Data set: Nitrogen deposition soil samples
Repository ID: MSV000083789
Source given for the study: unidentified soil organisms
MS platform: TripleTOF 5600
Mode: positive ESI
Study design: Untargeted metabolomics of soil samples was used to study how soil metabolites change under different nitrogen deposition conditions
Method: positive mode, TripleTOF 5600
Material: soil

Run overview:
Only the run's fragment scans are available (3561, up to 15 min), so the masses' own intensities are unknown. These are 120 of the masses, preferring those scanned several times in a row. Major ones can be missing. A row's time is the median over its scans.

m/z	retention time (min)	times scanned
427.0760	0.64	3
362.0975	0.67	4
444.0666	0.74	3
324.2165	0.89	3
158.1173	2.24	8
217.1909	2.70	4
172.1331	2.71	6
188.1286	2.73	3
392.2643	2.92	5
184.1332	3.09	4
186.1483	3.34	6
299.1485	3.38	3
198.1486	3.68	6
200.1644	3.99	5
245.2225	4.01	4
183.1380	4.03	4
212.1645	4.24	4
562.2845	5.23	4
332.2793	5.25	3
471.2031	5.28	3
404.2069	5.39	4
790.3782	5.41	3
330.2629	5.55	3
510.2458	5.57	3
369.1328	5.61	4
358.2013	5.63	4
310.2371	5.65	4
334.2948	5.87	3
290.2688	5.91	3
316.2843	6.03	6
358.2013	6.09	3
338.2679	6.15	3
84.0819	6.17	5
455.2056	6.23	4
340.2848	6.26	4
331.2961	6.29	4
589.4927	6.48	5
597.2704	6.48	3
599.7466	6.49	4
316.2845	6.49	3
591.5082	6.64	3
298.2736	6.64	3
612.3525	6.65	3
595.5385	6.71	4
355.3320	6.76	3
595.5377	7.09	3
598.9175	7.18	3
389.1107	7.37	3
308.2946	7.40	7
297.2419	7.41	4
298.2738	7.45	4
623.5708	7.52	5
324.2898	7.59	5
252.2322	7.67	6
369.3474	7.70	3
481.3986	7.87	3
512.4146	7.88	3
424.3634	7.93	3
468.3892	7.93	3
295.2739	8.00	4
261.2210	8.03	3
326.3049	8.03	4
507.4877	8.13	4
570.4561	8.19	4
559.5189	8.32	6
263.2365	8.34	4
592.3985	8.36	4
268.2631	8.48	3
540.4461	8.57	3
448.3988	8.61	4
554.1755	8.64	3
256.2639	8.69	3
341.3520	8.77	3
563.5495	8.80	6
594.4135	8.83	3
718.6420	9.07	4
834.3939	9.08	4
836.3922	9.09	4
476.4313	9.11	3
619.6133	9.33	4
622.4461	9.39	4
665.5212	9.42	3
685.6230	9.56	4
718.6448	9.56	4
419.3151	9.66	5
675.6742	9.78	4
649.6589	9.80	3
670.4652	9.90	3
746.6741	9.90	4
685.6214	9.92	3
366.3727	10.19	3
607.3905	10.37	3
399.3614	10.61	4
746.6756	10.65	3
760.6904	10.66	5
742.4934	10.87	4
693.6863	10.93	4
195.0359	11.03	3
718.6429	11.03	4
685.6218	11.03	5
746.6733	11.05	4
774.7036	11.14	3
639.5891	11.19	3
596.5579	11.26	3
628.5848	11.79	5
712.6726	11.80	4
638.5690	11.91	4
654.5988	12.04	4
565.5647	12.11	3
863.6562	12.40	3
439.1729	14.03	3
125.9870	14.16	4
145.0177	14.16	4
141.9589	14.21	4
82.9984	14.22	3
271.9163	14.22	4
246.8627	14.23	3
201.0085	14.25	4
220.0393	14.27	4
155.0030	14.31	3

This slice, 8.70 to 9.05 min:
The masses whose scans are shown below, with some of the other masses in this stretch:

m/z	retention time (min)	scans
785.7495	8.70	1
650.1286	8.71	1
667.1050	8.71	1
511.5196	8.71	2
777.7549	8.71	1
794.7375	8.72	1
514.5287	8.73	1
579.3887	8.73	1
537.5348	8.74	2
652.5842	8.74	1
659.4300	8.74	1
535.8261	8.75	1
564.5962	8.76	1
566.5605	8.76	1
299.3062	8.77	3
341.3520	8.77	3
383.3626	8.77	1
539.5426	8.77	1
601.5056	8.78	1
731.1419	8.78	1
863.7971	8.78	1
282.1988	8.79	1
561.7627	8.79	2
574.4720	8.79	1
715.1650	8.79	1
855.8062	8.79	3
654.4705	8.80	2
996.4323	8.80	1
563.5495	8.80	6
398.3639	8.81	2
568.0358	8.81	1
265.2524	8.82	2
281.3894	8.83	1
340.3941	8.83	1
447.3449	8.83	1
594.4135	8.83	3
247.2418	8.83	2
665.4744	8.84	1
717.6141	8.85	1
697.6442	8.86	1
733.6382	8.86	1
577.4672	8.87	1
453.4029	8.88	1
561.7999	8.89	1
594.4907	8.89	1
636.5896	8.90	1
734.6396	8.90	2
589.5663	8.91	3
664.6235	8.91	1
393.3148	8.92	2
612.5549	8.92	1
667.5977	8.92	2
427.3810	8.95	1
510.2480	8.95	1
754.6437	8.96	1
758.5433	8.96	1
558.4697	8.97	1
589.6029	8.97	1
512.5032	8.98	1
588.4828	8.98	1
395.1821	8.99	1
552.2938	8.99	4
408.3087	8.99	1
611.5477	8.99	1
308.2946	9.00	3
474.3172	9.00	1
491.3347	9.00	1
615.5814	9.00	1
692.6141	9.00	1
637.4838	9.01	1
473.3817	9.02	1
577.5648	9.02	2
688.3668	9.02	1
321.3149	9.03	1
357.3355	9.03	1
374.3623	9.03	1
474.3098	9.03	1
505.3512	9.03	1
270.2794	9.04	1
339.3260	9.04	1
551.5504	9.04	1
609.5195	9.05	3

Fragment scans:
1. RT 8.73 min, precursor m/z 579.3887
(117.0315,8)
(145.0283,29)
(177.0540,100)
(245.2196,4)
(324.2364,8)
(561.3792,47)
Ion C33H55O8+, likely [M+H]+ of C33H54O8; structure open. Likely class: Cinnamic acids and derivatives.
Peak formulas, by exact mass: 145.0283: C9H5O2+ | 177.0540: C10H9O3+ | 561.3792: C33H53O7+ (H2O lost)
Ranked candidates for C33H54O8 [M+H]+: COc1cc(C=CC(=O)OCCCCCCCCCCCCCCCCCCCC(=O)OCC(O)CO)ccc1O (in silico), p=0.20 | none of these, p=0.80

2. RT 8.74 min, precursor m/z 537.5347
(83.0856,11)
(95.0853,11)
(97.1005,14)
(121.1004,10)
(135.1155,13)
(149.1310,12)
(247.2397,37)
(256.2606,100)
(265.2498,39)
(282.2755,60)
Composition C34H69N2O2+; not identified further. Some main peaks are unassigned, so the spectrum may be mixed.

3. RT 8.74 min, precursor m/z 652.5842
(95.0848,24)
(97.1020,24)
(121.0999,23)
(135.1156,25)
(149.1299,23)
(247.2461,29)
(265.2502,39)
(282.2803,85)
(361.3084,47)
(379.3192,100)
Low-mass fragments fit 97.1020 C7H13+. No formula scored well. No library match.

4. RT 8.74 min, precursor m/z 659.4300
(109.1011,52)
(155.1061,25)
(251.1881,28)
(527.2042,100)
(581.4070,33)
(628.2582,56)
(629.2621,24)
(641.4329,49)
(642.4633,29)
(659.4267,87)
Ion formula probably C42H59O6+.

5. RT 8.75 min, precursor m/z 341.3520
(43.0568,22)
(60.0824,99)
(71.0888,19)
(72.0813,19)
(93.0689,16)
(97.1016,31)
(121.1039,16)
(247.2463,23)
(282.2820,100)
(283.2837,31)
Ion C21H45N2O+, likely [M]+ of C21H45N2O; structure open.
Peak formulas, by exact mass: 60.0824: C3H10N+ | 72.0813: C4H10N+ | 93.0689: C7H9+ | 97.1016: C7H13+ | 282.2820: C18H36NO+ (C3H9N lost)

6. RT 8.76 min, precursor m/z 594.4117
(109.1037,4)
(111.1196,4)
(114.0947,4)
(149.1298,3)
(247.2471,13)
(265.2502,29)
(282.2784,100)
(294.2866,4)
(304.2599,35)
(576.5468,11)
Ion formula probably C30H61NO8P+. Likely class: Glycerophospholipids. A better scan would help confirm this.
Peak formulas, by exact mass: 265.2502: C18H33O+ | 282.2784: C18H36NO+
Ranked candidates for C30H60NO8P [M+H]+: CCCCCCCCCCCCCCCC(=O)NCCOP(=O)(O)OCC(O)COC(=O)CCCCCCCC, p=0.22 | none of these, p=0.78

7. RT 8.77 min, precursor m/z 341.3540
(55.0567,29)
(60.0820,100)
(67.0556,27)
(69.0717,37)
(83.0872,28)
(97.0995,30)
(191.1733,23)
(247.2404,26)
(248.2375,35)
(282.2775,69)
Ion C21H45N2O+, likely [M]+ of C21H45N2O; structure open.
Peak formulas, by exact mass: 60.0820: C3H10N+ | 67.0556: C5H7+ | 83.0872: C6H11+ | 97.0995: C7H13+ | 282.2775: C18H36NO+ (C3H9N lost)

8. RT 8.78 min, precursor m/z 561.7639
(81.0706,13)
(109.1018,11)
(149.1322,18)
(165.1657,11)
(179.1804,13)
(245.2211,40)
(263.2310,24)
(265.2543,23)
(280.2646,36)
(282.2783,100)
Low-mass fragments fit 109.1018 C8H13+, 81.0706 C6H9+. No formula scored well. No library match.

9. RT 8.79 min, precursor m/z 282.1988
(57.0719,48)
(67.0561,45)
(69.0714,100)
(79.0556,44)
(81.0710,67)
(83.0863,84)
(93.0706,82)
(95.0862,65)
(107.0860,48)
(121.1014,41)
Low-mass fragments fit 121.1014 C9H13+, 107.0860 C8H11+, 95.0862 C7H11+, 93.0706 C7H9+, 83.0863 C6H11+, 81.0710 C6H9+, 79.0556 C6H7+, 69.0714 C5H9+. Tentative formulas, best first: C15H28N3S+, score 0.09. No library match.

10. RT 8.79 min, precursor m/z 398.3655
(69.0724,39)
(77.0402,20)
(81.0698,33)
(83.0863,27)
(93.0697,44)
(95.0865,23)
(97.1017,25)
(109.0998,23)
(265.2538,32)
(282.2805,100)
Low-mass fragments fit 97.1017 C7H13+, 95.0865 C7H11+, 83.0863 C6H11+. No formula scored well. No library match.

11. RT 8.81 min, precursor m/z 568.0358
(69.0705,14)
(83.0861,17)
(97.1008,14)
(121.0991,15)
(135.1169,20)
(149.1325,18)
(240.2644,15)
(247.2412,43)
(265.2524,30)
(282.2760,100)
Low-mass fragments fit 97.1008 C7H13+, 83.0861 C6H11+, 69.0705 C5H9+. No formula scored well. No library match.

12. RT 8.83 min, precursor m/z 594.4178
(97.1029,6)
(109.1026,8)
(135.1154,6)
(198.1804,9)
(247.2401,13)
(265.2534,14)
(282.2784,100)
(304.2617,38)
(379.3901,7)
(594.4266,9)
Ion formula probably C30H61NO8P+. Likely class: Glycerophospholipids. A better scan would help confirm this.
Peak formulas, by exact mass: 97.1029: C7H13+ | 109.1026: C8H13+ | 135.1154: C10H15+ | 247.2401: C18H31+ | 265.2534: C18H33O+ | 282.2784: C18H36NO+ | 304.2617: C20H34NO+ | 379.3901: C26H51O+
Ranked candidates for C30H60NO8P [M+H]+: CCCCCCCCCCCCCCCC(=O)NCCOP(=O)(O)OCC(O)COC(=O)CCCCCCCC, p=0.22 | none of these, p=0.78

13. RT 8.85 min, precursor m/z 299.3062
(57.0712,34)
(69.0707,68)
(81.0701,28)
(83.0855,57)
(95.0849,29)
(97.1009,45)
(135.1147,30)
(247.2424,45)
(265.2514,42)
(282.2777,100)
Ion C18H39N2O+, likely [M+H]+ of C18H38N2O; structure open. A better scan would help confirm this.
Peak formulas, by exact mass: 57.0712: C4H9+ | 69.0707: C5H9+ | 81.0701: C6H9+ | 83.0855: C6H11+ | 95.0849: C7H11+ | 97.1009: C7H13+ | 282.2777: C18H36NO+ (NH3 lost)

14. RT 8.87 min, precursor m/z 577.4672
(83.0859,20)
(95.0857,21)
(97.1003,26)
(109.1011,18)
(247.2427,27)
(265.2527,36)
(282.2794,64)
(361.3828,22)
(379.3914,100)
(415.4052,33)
[M+H]+ of C32H64O8; probably CC(O)CCCCCCCCCCCCCCCCCCCCCC(O)CCOC1OC(CO)C(O)C(O)C1O or a near isomer. Likely class: Fatty Acyls.
Peak formulas, by exact mass: 83.0859: C6H11+ | 95.0857: C7H11+ | 97.1003: C7H13+ | 109.1011: C8H13+ | 247.2427: C18H31+ | 265.2527: C18H33O+ | 379.3914: C26H51O+
Ranked candidates for C32H64O8 [M+H]+: CC(O)CCCCCCCCCCCCCCCCCCCCCC(O)CCOC1OC(CO)C(O)C(O)C1O, p=0.40 | none of these, p=0.60

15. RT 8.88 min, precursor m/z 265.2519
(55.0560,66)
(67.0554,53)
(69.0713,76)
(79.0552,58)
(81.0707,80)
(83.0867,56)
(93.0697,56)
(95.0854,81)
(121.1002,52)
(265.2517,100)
Composition C18H33O+; not identified further. Likely class: Fatty Acyls.
Peak formulas, by exact mass: 67.0554: C5H7+ | 69.0713: C5H9+ | 79.0552: C6H7+ | 81.0707: C6H9+ | 83.0867: C6H11+ | 93.0697: C7H9+ | 95.0854: C7H11+ | 121.1002: C9H13+ | 265.2517: C18H33O+ precursor

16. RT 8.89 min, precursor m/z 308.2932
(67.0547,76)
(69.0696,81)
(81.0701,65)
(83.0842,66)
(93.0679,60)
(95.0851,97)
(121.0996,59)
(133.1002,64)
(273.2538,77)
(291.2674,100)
Ion formula probably C20H38NO+.
Peak formulas, by exact mass: 67.0547: C5H7+ | 69.0696: C5H9+ | 81.0701: C6H9+ | 83.0842: C6H11+ | 95.0851: C7H11+ | 121.0996: C9H13+ | 133.1002: C10H13+ | 291.2674: C20H35O+ (NH3 lost)

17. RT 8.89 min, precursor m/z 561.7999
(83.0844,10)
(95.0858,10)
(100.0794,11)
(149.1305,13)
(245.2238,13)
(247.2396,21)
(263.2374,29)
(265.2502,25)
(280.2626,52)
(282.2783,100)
Low-mass fragments fit 95.0858 C7H11+, 83.0844 C6H11+. No formula scored well. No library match.

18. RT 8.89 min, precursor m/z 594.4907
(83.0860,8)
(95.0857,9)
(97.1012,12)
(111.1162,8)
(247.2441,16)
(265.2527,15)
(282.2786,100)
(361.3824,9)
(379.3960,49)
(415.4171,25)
Elutes with scan 14, and together they fit one molecule, C32H64O8, as [M+H]+ there and [M+NH4]+ here. That would make the ion C32H68NO8+.
Peak formulas, by exact mass: 83.0860: C6H11+ | 95.0857: C7H11+ | 97.1012: C7H13+ | 111.1162: C8H15+ | 247.2441: C18H31+ | 265.2527: C18H33O+ | 282.2786: C18H36NO+

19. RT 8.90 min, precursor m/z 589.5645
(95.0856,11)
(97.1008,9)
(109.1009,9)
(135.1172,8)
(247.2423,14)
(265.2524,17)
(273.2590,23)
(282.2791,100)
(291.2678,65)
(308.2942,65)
Ion formula probably C38H73N2O2+.
Peak formulas, by exact mass: 95.0856: C7H11+ | 97.1008: C7H13+ | 109.1009: C8H13+ | 135.1172: C10H15+ | 247.2423: C18H31+ | 265.2524: C18H33O+ | 273.2590: C20H33+ | 282.2791: C18H36NO+ | 291.2678: C20H35O+ | 308.2942: C20H38NO+

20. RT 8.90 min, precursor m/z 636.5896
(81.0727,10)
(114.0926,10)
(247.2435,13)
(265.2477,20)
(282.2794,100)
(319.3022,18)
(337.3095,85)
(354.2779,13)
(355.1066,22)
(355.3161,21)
Composition C40H78NO4+; not identified further.
Peak formulas, by exact mass: 247.2435: C18H31+ | 282.2794: C18H36NO+ | 319.3022: C22H39O+ | 337.3095: C22H41O2+

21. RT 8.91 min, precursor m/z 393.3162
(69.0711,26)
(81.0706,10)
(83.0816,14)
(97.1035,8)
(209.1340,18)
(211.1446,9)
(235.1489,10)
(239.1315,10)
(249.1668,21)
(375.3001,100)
Ion formula probably C28H41O+. A better scan would help confirm this.

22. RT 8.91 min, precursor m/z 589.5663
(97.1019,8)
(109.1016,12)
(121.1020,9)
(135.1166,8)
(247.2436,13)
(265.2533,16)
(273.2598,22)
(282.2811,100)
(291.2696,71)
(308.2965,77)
Ion formula probably C38H73N2O2+.
Peak formulas, by exact mass: 97.1019: C7H13+ | 109.1016: C8H13+ | 121.1020: C9H13+ | 135.1166: C10H15+ | 247.2436: C18H31+ | 265.2533: C18H33O+ | 273.2598: C20H33+ | 282.2811: C18H36NO+ | 291.2696: C20H35O+ | 308.2965: C20H38NO+

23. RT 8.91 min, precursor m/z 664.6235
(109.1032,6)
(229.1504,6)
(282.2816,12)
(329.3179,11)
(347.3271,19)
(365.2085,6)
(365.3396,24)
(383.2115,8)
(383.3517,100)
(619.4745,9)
Tentative formulas, best first: C42H82NO4+, score 0.77. Under C42H82NO4+: fragments: 383.3517 C24H47O3+, 365.3396 C24H45O2+, 347.3271 C24H43O+, 329.3179 C24H41+, 282.2816 C18H36NO+. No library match.

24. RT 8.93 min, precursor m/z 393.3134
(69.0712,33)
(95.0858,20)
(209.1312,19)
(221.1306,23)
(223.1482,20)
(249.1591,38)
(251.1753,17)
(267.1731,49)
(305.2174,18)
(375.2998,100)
Ion formula probably C28H41O+. A better scan would help confirm this.

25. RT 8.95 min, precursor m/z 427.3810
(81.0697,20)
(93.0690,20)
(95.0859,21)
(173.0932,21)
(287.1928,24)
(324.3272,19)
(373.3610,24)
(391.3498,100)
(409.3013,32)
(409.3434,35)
Ion formula probably C26H51O4+. A better scan would help confirm this.

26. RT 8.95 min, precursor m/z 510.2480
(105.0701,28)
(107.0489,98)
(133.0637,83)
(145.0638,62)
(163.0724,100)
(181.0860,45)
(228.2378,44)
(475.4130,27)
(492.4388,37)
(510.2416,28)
Ion formula probably C29H36NO7+.
Peak formulas, by exact mass: 105.0701: C8H9+ | 107.0489: C7H7O+ | 133.0637: C9H9O+ | 145.0638: C10H9O+ | 181.0860: C10H13O3+

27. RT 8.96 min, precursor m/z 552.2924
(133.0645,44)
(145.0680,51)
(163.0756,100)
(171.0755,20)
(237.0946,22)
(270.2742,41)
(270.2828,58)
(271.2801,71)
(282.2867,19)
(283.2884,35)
Ion formula probably C32H42NO7+. A better scan would help confirm this.

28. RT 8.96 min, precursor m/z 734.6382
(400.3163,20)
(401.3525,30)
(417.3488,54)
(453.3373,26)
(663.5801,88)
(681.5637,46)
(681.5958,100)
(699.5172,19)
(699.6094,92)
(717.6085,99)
Ion formula probably C44H84N3O5+. Another ion of the same compound would help confirm this.
Peak formulas, by exact mass: 400.3163: C21H42N3O4+ | 401.3525: C26H45N2O+ | 417.3488: C26H45N2O2+ | 663.5801: C44H75N2O2+ | 681.5958: C44H77N2O3+ (2 H2O + NH3 lost) | 699.6094: C44H79N2O4+ (H2O + NH3 lost) | 717.6085: C44H81N2O5+ (NH3 lost)

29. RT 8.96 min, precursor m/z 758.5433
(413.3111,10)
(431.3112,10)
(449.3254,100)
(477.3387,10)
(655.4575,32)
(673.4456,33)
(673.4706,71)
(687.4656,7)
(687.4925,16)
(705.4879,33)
Tentative formulas, best first: C45H77NO6P+, score 0.63. If right, neutral C45H76NO6P, [M+H]+. Under C45H77NO6P+: assigned product ions: 687.4925 C45H68O3P+, 673.4706 C44H66O3P+. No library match.

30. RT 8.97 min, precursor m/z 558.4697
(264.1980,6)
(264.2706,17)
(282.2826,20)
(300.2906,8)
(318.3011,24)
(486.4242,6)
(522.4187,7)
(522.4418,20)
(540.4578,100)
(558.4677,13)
Tentatively the lipid Cer 32:1;O5 (C32H63NO6, [M+H]+).
Peak formulas, by exact mass: 264.1980: C16H26NO2+ | 264.2706: C18H34N+ | 300.2906: C18H38NO2+ | 318.3011: C18H40NO3+ | 540.4578: C32H62NO5+ (H2O lost) | 558.4677: C32H64NO6+ precursor

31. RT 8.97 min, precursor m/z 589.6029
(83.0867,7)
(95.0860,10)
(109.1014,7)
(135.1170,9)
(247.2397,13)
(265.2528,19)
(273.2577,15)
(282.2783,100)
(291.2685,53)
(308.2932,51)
Low-mass fragments fit 109.1014 C8H13+, 95.0860 C7H11+, 83.0867 C6H11+. Tentative formulas, best first: C39H77N2O+, score 0.28. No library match.

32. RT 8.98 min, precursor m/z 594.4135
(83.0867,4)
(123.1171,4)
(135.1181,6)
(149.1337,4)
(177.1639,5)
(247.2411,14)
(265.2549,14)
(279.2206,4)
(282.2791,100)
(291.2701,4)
Ion formula probably C30H61NO8P+. A better scan would help confirm this.
Peak formulas, by exact mass: 123.1171: C9H15+ | 135.1181: C10H15+ | 177.1639: C13H21+ | 247.2411: C18H31+ | 265.2549: C18H33O+ | 282.2791: C18H36NO+
Ranked candidates for C30H60NO8P [M+H]+: CCCCCCCCCCCCCCCC(=O)NCCOP(=O)(O)OCC(O)COC(=O)CCCCCCCC, p=0.19 | none of these, p=0.81

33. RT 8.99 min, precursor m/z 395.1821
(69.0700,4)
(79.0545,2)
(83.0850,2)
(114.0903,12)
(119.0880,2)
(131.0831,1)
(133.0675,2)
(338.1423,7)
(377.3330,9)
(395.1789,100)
Composition C22H28NaO5+; not identified further. Another ion of the same compound would help confirm this.

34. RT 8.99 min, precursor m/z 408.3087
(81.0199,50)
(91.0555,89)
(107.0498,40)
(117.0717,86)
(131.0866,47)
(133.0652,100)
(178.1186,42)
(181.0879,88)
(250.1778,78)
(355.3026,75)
Ion formula probably C24H42NO4+. A better scan would help confirm this.
Peak formulas, by exact mass: 91.0555: C7H7+ | 107.0498: C7H7O+ | 131.0866: C10H11+ | 133.0652: C9H9O+ | 250.1778: C15H24NO2+

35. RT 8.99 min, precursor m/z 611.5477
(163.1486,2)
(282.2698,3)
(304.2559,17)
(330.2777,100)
Ion formula probably C38H72N2NaO2+. Another ion of the same compound would help confirm this.

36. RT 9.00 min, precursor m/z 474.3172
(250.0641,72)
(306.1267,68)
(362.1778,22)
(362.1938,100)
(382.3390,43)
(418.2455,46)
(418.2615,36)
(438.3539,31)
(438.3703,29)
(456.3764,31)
Ion formula probably C28H45NO3P+. A better scan would help confirm this. Some main peaks are unassigned, so the spectrum may be mixed.

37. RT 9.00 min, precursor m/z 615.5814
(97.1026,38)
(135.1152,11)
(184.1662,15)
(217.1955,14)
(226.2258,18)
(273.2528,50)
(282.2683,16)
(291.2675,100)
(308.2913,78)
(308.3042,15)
Tentatively the lipid FA 20:2 amide (C20H37NO, [2M+H]+). Another ion of the same compound would help confirm this.
Peak formulas, by exact mass: 97.1026: C7H13+ | 135.1152: C10H15+ | 217.1955: C16H25+ | 273.2528: C15H33N2O2+ | 291.2675: C20H35O+

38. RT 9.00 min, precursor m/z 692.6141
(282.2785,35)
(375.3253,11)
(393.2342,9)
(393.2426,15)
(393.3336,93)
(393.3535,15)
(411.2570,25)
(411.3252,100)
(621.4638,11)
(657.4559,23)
No formula scored well. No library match.

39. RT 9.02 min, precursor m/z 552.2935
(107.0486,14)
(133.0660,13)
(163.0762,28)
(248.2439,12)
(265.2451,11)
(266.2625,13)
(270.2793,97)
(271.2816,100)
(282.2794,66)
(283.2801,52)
Ion formula probably C32H42NO7+. A better scan would help confirm this.

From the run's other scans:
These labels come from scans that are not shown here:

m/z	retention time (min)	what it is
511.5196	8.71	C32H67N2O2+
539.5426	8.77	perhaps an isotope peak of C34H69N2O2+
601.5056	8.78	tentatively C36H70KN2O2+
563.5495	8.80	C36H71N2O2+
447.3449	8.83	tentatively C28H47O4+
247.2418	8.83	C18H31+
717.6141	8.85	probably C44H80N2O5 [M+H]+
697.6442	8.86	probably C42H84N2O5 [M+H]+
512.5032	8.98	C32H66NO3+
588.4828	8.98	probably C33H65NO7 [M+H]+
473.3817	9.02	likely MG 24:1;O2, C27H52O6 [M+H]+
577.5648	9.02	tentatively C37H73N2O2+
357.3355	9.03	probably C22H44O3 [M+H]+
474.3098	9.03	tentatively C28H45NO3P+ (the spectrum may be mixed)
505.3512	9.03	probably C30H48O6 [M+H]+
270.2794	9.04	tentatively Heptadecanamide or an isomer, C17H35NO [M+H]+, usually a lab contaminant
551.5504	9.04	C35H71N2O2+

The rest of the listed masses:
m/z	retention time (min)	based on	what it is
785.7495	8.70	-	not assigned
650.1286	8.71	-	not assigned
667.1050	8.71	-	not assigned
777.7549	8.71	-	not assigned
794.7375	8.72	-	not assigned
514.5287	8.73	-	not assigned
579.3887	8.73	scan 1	probably C33H54O8 [M+H]+
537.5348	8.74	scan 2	probably C34H69N2O2+ (the spectrum may be mixed)
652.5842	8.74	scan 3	not assigned
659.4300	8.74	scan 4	tentatively C42H59O6+
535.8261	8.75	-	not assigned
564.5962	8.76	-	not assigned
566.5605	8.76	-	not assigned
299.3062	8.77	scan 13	probably C18H38N2O [M+H]+
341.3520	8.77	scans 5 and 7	probably C21H45N2O [M]+
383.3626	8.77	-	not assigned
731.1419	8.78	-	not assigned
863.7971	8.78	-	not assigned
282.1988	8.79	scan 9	not assigned
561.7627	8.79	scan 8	not assigned
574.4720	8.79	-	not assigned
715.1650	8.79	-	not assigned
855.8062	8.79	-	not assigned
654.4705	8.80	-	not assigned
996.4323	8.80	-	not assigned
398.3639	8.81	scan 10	not assigned
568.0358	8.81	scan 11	not assigned
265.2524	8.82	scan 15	C18H33O+
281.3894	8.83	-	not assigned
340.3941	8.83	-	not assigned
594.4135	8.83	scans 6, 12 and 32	tentatively C30H61NO8P+
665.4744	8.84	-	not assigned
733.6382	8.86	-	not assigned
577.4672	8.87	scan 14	likely CC(O)CCCCCCCCCCCCCCCCCCCCCC(O)CCOC1OC(CO)C(O)C(O)C1O or an isomer, C32H64O8 [M+H]+
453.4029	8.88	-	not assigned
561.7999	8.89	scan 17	not assigned
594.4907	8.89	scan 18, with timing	probably [M+NH4]+ of the molecule that gives 577.4672 (C32H64O8)
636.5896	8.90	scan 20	C40H78NO4+
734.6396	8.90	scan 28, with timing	probably [M+NH4]+ of the molecule that gives 717.6141 (C44H80N2O5)
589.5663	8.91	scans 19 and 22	tentatively C38H73N2O2+
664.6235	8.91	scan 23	not assigned
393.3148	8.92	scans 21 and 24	tentatively C28H41O+
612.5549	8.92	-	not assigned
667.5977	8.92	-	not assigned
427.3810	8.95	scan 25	tentatively C26H51O4+
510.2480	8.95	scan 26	tentatively C29H36NO7+
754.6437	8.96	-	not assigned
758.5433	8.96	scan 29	not assigned
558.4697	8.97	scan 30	tentatively Cer 32:1;O5, C32H63NO6 [M+H]+
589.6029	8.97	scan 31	not assigned
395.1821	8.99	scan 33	probably C22H28NaO5+
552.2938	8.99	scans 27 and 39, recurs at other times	tentatively C32H42NO7+ (perhaps background, or a peak's tail)
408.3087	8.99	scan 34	tentatively C24H42NO4+
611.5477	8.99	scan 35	tentatively C38H72N2NaO2+
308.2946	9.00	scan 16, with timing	probably [M+H]+ of the molecule that gives 615.5814 (tentatively FA 20:2 amide), usually a lab contaminant
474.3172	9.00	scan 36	tentatively C28H45NO3P+ (the spectrum may be mixed)
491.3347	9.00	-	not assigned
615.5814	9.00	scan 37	tentatively FA 20:2 amide, C20H37NO [2M+H]+, usually a lab contaminant
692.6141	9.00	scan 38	not assigned
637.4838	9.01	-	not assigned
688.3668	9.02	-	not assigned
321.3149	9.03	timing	probably [M+H-2H2O]+ of the molecule that gives 357.3355 (C22H44O3)
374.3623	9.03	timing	probably [M+NH4]+ of the molecule that gives 357.3355 (C22H44O3)
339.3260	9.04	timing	probably [M+H-H2O]+ of the molecule that gives 357.3355 (C22H44O3)
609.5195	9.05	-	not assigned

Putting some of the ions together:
- At 8.85 min, 2 masses probably come from one molecule, C44H80N2O5: 717.6141 [M+H]+ and 734.6396 [M+NH4]+.
- At 8.87 min, 2 masses probably come from one molecule, likely CC(O)CCCCCCCCCCCCCCCCCCCCCC(O)CCOC1OC(CO)C(O)C(O)C1O or an isomer (C32H64O8): 577.4672 [M+H]+ and 594.4907 [M+NH4]+.
- At 9.00 min, 2 masses probably come from one molecule, tentatively FA 20:2 amide (C20H37NO), usually a lab contaminant: 615.5814 [2M+H]+ and 308.2946 [M+H]+.
- At 9.03 min, 4 masses probably come from one molecule, C22H44O3: 357.3355 [M+H]+, 374.3623 [M+NH4]+, 339.3260 [M+H-H2O]+ and 321.3149 [M+H-2H2O]+.